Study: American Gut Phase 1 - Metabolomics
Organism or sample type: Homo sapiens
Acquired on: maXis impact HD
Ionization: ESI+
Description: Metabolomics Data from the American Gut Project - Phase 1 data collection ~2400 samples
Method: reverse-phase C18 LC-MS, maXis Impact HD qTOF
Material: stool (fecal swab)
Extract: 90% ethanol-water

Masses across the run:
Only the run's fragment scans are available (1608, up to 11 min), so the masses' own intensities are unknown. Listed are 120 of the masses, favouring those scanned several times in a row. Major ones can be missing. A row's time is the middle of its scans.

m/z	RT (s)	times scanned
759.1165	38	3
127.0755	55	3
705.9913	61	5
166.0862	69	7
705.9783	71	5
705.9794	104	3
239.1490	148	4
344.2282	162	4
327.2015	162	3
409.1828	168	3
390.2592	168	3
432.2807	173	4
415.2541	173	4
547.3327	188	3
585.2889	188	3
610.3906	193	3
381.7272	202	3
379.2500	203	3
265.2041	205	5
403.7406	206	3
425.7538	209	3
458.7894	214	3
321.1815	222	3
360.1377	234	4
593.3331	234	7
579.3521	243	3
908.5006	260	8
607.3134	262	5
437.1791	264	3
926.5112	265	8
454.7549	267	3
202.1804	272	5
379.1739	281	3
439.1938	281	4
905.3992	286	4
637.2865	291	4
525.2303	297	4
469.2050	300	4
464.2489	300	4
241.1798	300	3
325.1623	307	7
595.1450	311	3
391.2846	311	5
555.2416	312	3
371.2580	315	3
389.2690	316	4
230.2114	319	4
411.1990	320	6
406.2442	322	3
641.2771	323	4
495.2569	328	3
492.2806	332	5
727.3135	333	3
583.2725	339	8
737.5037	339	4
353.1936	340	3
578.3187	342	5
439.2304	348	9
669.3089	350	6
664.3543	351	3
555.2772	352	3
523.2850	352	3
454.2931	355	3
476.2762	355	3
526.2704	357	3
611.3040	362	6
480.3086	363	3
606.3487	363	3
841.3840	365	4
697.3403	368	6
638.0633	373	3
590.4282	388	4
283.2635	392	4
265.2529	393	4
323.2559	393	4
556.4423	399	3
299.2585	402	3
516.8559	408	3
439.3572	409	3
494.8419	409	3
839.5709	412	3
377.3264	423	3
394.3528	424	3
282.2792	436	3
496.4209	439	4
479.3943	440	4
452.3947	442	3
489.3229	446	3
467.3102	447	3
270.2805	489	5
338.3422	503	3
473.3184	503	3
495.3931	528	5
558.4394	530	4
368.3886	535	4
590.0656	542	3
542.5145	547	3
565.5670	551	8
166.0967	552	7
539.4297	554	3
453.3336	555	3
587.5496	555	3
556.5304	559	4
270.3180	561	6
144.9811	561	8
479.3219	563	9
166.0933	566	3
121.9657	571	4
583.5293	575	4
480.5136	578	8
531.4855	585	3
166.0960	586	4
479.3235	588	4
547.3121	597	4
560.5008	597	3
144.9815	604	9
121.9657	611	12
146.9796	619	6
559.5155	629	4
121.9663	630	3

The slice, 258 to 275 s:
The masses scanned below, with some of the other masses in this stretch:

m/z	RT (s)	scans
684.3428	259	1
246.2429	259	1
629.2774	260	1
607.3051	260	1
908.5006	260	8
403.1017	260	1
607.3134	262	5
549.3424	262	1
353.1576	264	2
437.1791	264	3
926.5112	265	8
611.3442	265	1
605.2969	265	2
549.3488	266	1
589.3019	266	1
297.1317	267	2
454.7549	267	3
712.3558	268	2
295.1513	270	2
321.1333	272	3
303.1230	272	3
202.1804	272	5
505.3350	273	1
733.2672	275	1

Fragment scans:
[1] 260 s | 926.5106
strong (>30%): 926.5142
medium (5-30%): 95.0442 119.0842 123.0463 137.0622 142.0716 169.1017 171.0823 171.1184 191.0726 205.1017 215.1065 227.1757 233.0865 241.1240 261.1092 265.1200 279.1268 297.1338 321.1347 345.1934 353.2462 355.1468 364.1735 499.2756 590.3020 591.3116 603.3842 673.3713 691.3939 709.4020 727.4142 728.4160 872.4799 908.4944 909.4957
Nystatin, CC1C=CC=CCCC=CC=CC=CC=CC(OC2OC(C)C(O)C(N)C2O)CC2OC(O)(CC(O)C(O)CCC(O)CC(O)CC(O)CC(=O)OC(C)C(C)C1O)CC(O)C2C(=O)O or a close isomer (C47H75NO17, [M+H]+).
Peak formulas, by exact mass:
  169.1017 C13H13+
  191.0726 C14H9N+•
  205.1017 C16H13+
  215.1065 C14H15O2+
  297.1338 C15H21O6+
  321.1347 C20H19NO3+•
  345.1934 C20H27NO4+•
  353.2462 C24H33O2+
  355.1468 C28H19+
  364.1735 C19H26NO6+
  499.2756 C22H43O12+
  590.3020 C24H48NO15+
  591.3116 C32H47O10+
  603.3842 C35H55O8+
  727.4142 C37H61NO13+•
  872.4799 C47H70NO14+ (3 H2O lost)
  908.4944 C47H74NO16+ (H2O lost)
  926.5142 precursor
Ranked candidates for C47H75NO17 [M+H]+:
  34% Nystatin, CC1C=CC=CCCC=CC=CC=CC=CC(OC2OC(C)C(O)C(N)C2O)CC2OC(O)(CC(O)C(O)CCC(O)CC(O)CC(O)CC(=O)OC(C)C(C)C1O)CC(O)C2C(=O)O
  8% CC1C=CC=CCCC=CC=CC=CC=CC(OC2OC(C)C(O)C(N)C2O)CC(O)C(C(=O)O)C(O)CC(=O)CC(O)C(O)CCC(O)CC(O)CC(O)CC(=O)OC(C)C(C)C1O
  7% CC1C=CC=CCCC=CC=CC=CC=CCC(OC2OC(C)C(O)C(N)C2O)C2OC(O)(CC(O)C(O)CCC(O)CC(O)CC(O)CC(=O)OC(C)C(C)C1O)CC(O)C2C(=O)O
  5% CC1C=CC=CC=CC=CC=CC=CC=CC(OC2OC(C)C(O)C(N)C2O)CC2OC(O)(CC(O)CC(O)C(O)CCC(O)CC(O)CC(O)OC(C)C(C)C1O)CC(O)C2C(=O)O
  5% CC(O)C(C)C1OC(=O)CC(O)CC(O)CC(O)CCC(O)C(O)CC2(O)CC(O)C(C(=O)O)C(CC(OC3OC(C)C(O)C(N)C3O)C=CC=CC=CC=CCCC=CC=CC1C)O2
  41% none of these

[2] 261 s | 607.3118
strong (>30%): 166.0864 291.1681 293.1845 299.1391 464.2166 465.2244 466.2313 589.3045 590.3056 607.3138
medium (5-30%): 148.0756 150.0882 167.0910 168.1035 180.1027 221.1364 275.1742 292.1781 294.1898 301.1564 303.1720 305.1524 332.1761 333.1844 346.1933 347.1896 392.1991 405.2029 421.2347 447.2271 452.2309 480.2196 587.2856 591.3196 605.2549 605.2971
Ion C33H43N4O7+, likely [M+H]+ of C33H42N4O7; structure open. Likely class: Tetrapyrroles and derivatives.
Peak formulas, by exact mass:
  148.0756 C9H10NO+
  166.0864 C9H12NO2+
  180.1027 C10H14NO2+
  275.1742 C16H23N2O2+
  291.1681 C16H23N2O3+
  292.1781 C16H24N2O3+•
  293.1845 C16H25N2O3+
  299.1391 C17H19N2O3+
  305.1524 C21H21O2+
  332.1761 C21H22N3O+
  333.1844 C23H25O2+
  346.1933 C24H26O2+•
  347.1896 C14H27N4O6+
  447.2271 C27H31N2O4+ (C6H12N2O3 lost)
  464.2166 C26H30N3O5+ (C7H13NO2 lost)
  465.2244 C28H33O6+ (C5H10N4O lost)
  466.2313 C26H32N3O5+ (C7H11NO2 lost)
  589.3045 C33H41N4O6+ (H2O lost)
  607.3138 precursor

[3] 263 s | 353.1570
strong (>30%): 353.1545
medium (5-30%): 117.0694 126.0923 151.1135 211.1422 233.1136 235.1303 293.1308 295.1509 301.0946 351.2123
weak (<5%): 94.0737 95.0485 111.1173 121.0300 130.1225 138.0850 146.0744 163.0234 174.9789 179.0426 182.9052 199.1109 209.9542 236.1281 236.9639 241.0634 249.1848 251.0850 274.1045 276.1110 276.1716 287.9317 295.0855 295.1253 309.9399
Tentative composition C16H26NaO7+.

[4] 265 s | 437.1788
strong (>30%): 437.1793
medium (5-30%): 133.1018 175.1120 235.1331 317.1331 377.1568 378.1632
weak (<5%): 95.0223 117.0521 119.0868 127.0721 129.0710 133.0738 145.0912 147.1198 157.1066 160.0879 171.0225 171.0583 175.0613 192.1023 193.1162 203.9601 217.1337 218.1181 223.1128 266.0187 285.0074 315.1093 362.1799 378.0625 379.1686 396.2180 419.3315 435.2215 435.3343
Composition C20H30NaO9+; not identified further. This scan alone may not settle the call.
Peak formulas, by exact mass:
  127.0721 C5H12NaO2+
  175.1120 C12H15O+
  235.1331 C14H19O3+
  377.1568 C18H26NaO7+ (C2H4O2 lost)
  378.1632 C18H27NaO7+•
  437.1793 precursor

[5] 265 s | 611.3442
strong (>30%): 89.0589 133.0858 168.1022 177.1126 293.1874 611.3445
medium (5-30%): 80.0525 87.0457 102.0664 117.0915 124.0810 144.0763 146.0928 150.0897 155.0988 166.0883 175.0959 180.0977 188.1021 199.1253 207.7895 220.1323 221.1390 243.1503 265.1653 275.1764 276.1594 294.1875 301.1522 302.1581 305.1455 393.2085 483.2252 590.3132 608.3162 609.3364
Ion C33H47N4O7+, likely [M+H]+ of C33H46N4O7; structure open. This scan alone may not settle the call.
Peak formulas, by exact mass:
  102.0664 C3H8N3O+
  117.0915 C6H13O2+
  144.0763 C5H10N3O2+
  146.0928 C5H12N3O2+
  150.0897 C7H10N4+•
  168.1022 C9H14NO2+
  175.0959 C8H15O4+
  180.0977 C5H14N3O4+
  188.1021 C7H14N3O3+
  220.1323 C13H18NO2+
  275.1764 C16H23N2O2+
  276.1594 C16H22NO3+
  293.1874 C19H23N3+•
  301.1522 C14H23NO6+•
  302.1581 C14H24NO6+
  305.1455 C11H21N4O6+
  611.3445 precursor

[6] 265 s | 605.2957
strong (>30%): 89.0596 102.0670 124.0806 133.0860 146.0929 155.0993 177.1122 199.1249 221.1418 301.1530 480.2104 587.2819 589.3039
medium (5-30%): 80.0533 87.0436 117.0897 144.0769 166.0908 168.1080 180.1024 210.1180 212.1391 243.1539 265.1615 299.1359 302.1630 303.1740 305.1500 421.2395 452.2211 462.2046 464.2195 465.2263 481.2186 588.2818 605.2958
Tentative composition C33H41N4O7+. This scan alone may not settle the call.
Peak formulas, by exact mass:
  87.0436 C4H7O2+
  144.0769 C5H10N3O2+
  146.0929 C5H12N3O2+
  180.1024 C10H14NO2+
  212.1391 C10H18N3O2+
  221.1418 C13H19NO2+•
  301.1530 C17H21N2O3+
  302.1630 C20H20N3+
  303.1740 C22H23O+
  305.1500 C16H21N2O4+
  452.2211 C30H30NO3+ (C3H11N3O4 lost)
  462.2046 C31H28NO3+
  465.2263 C28H33O6+ (C5H8N4O lost)
  480.2104 C26H30N3O6+ (C7H11NO lost)
  481.2186 C28H33O7+ (C5H8N4 lost)
  587.2819 C33H39N4O6+ (H2O lost)
  605.2958 precursor

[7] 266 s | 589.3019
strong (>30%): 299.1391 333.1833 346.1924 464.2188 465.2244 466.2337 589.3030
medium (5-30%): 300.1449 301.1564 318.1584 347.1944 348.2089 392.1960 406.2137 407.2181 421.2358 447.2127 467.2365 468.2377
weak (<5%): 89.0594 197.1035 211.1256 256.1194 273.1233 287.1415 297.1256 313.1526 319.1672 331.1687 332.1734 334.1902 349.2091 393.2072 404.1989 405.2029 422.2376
Elutes with scan 2, and the two masses fit one molecule, C33H42N4O7, as [M+H]+ there and [M+H-H2O]+ here. The ion is then C33H41N4O6+.
Peak formulas, by exact mass:
  299.1391 C17H19N2O3+
  318.1584 C20H20N3O+
  332.1734 C21H22N3O+
  333.1833 C23H25O2+
  334.1902 C21H24N3O+
  348.2089 C24H28O2+•
  349.2091 C14H29N4O6+
  392.1960 C23H26N3O3+ (C10H15NO3 lost)
  407.2181 C21H31N2O6+ (C12H10N2 lost)
  465.2244 C28H33O6+ (C5H8N4 lost)
  466.2337 C26H32N3O5+ (C7H9NO lost)
  589.3030 precursor
Ranked candidates for C33H40N4O6 [M+H]+:
  13% CC=C1C(=CC2=NC(=Cc3[nH]c(CC4NC(=O)C(CC)=C4C)c(C)c3CCC(=O)O)C(CCC(=O)O)=C2C)NC(=O)C1C (in silico)
  87% none of these

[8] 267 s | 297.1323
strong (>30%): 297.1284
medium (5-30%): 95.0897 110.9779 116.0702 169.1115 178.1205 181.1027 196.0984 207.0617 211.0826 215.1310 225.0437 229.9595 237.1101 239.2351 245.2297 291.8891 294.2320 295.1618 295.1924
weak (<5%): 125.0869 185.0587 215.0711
Composition C13H22NaO6+; not identified further. This scan alone may not settle the call.

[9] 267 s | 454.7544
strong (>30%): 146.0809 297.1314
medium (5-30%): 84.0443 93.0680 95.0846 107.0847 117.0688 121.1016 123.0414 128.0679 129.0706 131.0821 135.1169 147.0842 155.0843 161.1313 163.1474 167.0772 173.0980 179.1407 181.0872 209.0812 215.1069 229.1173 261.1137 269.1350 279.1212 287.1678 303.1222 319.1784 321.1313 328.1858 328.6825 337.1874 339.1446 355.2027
Small ions: 163.1474 C12H19+, 161.1313 C12H17+, 146.0809 C6H12NO3+, 135.1169 C10H15+, 129.0706 C10H9+, 121.1016 C9H13+, 117.0688 C9H9+, 107.0847 C8H11+, 95.0846 C7H11+, 84.0443 C4H6NO+.

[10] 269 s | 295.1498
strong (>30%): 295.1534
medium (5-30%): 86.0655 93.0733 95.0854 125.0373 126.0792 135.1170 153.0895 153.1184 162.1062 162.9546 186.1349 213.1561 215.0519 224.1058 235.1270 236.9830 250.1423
Losses from the precursor: C2H4O2 to 235.1270. Small ions: 135.1170 C10H15+, 95.0854 C7H11+.

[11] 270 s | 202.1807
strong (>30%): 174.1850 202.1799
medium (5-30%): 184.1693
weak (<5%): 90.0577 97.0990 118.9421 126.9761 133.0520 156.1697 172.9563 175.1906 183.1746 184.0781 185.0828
Ion C11H24NO2+, likely [M+H]+ of C11H23NO2; structure open. This scan alone may not settle the call.
Peak formulas, by exact mass:
  174.1850 C10H24NO+ (CO lost)
  184.1693 C11H22NO+ (H2O lost)
  202.1799 precursor

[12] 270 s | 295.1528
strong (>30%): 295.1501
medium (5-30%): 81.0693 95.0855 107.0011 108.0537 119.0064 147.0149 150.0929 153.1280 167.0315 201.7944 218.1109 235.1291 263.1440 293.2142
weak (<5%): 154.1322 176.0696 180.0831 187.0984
Composition C14H24NaO5+; not identified further. This scan alone may not settle the call.

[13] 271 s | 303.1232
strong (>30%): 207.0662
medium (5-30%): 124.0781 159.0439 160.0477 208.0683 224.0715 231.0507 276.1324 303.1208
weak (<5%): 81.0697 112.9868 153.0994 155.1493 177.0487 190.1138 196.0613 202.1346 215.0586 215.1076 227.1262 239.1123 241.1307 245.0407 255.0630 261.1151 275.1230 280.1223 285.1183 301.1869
Tentative composition C17H19O5+.

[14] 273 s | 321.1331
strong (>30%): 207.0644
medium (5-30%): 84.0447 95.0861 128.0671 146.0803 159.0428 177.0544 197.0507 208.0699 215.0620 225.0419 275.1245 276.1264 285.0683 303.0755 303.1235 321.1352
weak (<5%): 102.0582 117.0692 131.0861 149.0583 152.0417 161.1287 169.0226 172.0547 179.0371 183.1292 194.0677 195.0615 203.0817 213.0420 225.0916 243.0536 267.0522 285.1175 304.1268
Tentative composition C17H21O6+. Possibly formed in the source.
Peak formulas, by exact mass:
  95.0861 C7H11+
  117.0692 C9H9+
  159.0428 C10H7O2+ (C7H14O4 lost)
  177.0544 C10H9O3+ (C7H12O3 lost)
  207.0644 C11H11O4+ (C6H10O2 lost)
  303.1235 C17H19O5+ (H2O lost)
  321.1352 precursor

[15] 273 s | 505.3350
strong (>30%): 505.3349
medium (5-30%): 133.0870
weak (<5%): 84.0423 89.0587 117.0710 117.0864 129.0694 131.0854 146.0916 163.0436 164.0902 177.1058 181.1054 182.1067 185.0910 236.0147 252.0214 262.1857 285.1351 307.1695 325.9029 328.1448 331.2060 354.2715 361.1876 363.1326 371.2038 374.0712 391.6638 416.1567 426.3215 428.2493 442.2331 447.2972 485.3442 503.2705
Tentative composition C24H50NaO9+. This ion alone may not settle the call.

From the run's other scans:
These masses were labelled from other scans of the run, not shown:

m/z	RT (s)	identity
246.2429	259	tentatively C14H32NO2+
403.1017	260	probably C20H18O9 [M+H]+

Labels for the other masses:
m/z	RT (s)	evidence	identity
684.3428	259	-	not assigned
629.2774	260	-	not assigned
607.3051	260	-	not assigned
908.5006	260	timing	probably [M+H-H2O]+ of the molecule that gives 926.5112 (Nystatin or an isomer)
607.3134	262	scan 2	probably C33H42N4O7 [M+H]+
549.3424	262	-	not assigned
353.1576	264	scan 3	tentatively C16H26NaO7+
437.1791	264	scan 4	probably C20H30NaO9+
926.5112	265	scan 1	Nystatin or an isomer, C47H75NO17 [M+H]+
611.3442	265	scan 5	probably C33H46N4O7 [M+H]+
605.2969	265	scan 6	tentatively C33H41N4O7+
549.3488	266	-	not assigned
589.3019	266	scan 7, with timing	probably [M+H-H2O]+ of the molecule that gives 607.3134 (C33H42N4O7)
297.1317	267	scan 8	probably C13H22NaO6+
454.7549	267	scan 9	not assigned
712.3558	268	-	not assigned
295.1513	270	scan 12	probably C14H24NaO5+
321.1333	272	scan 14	tentatively C17H21O6+
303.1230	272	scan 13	tentatively C17H19O5+
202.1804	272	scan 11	probably C11H23NO2 [M+H]+
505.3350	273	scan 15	tentatively C24H50NaO9+
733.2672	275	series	likely an ethoxylated polymer, one of a series 44.026 Da apart in neutral mass

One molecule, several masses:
- At 262 s, 2 masses probably come from one molecule, C33H42N4O7: 607.3134 [M+H]+ and 589.3019 [M+H-H2O]+.
- At 265 s, 2 masses probably come from one molecule, Nystatin or an isomer (C47H75NO17): 926.5112 [M+H]+ and 908.5006 [M+H-H2O]+.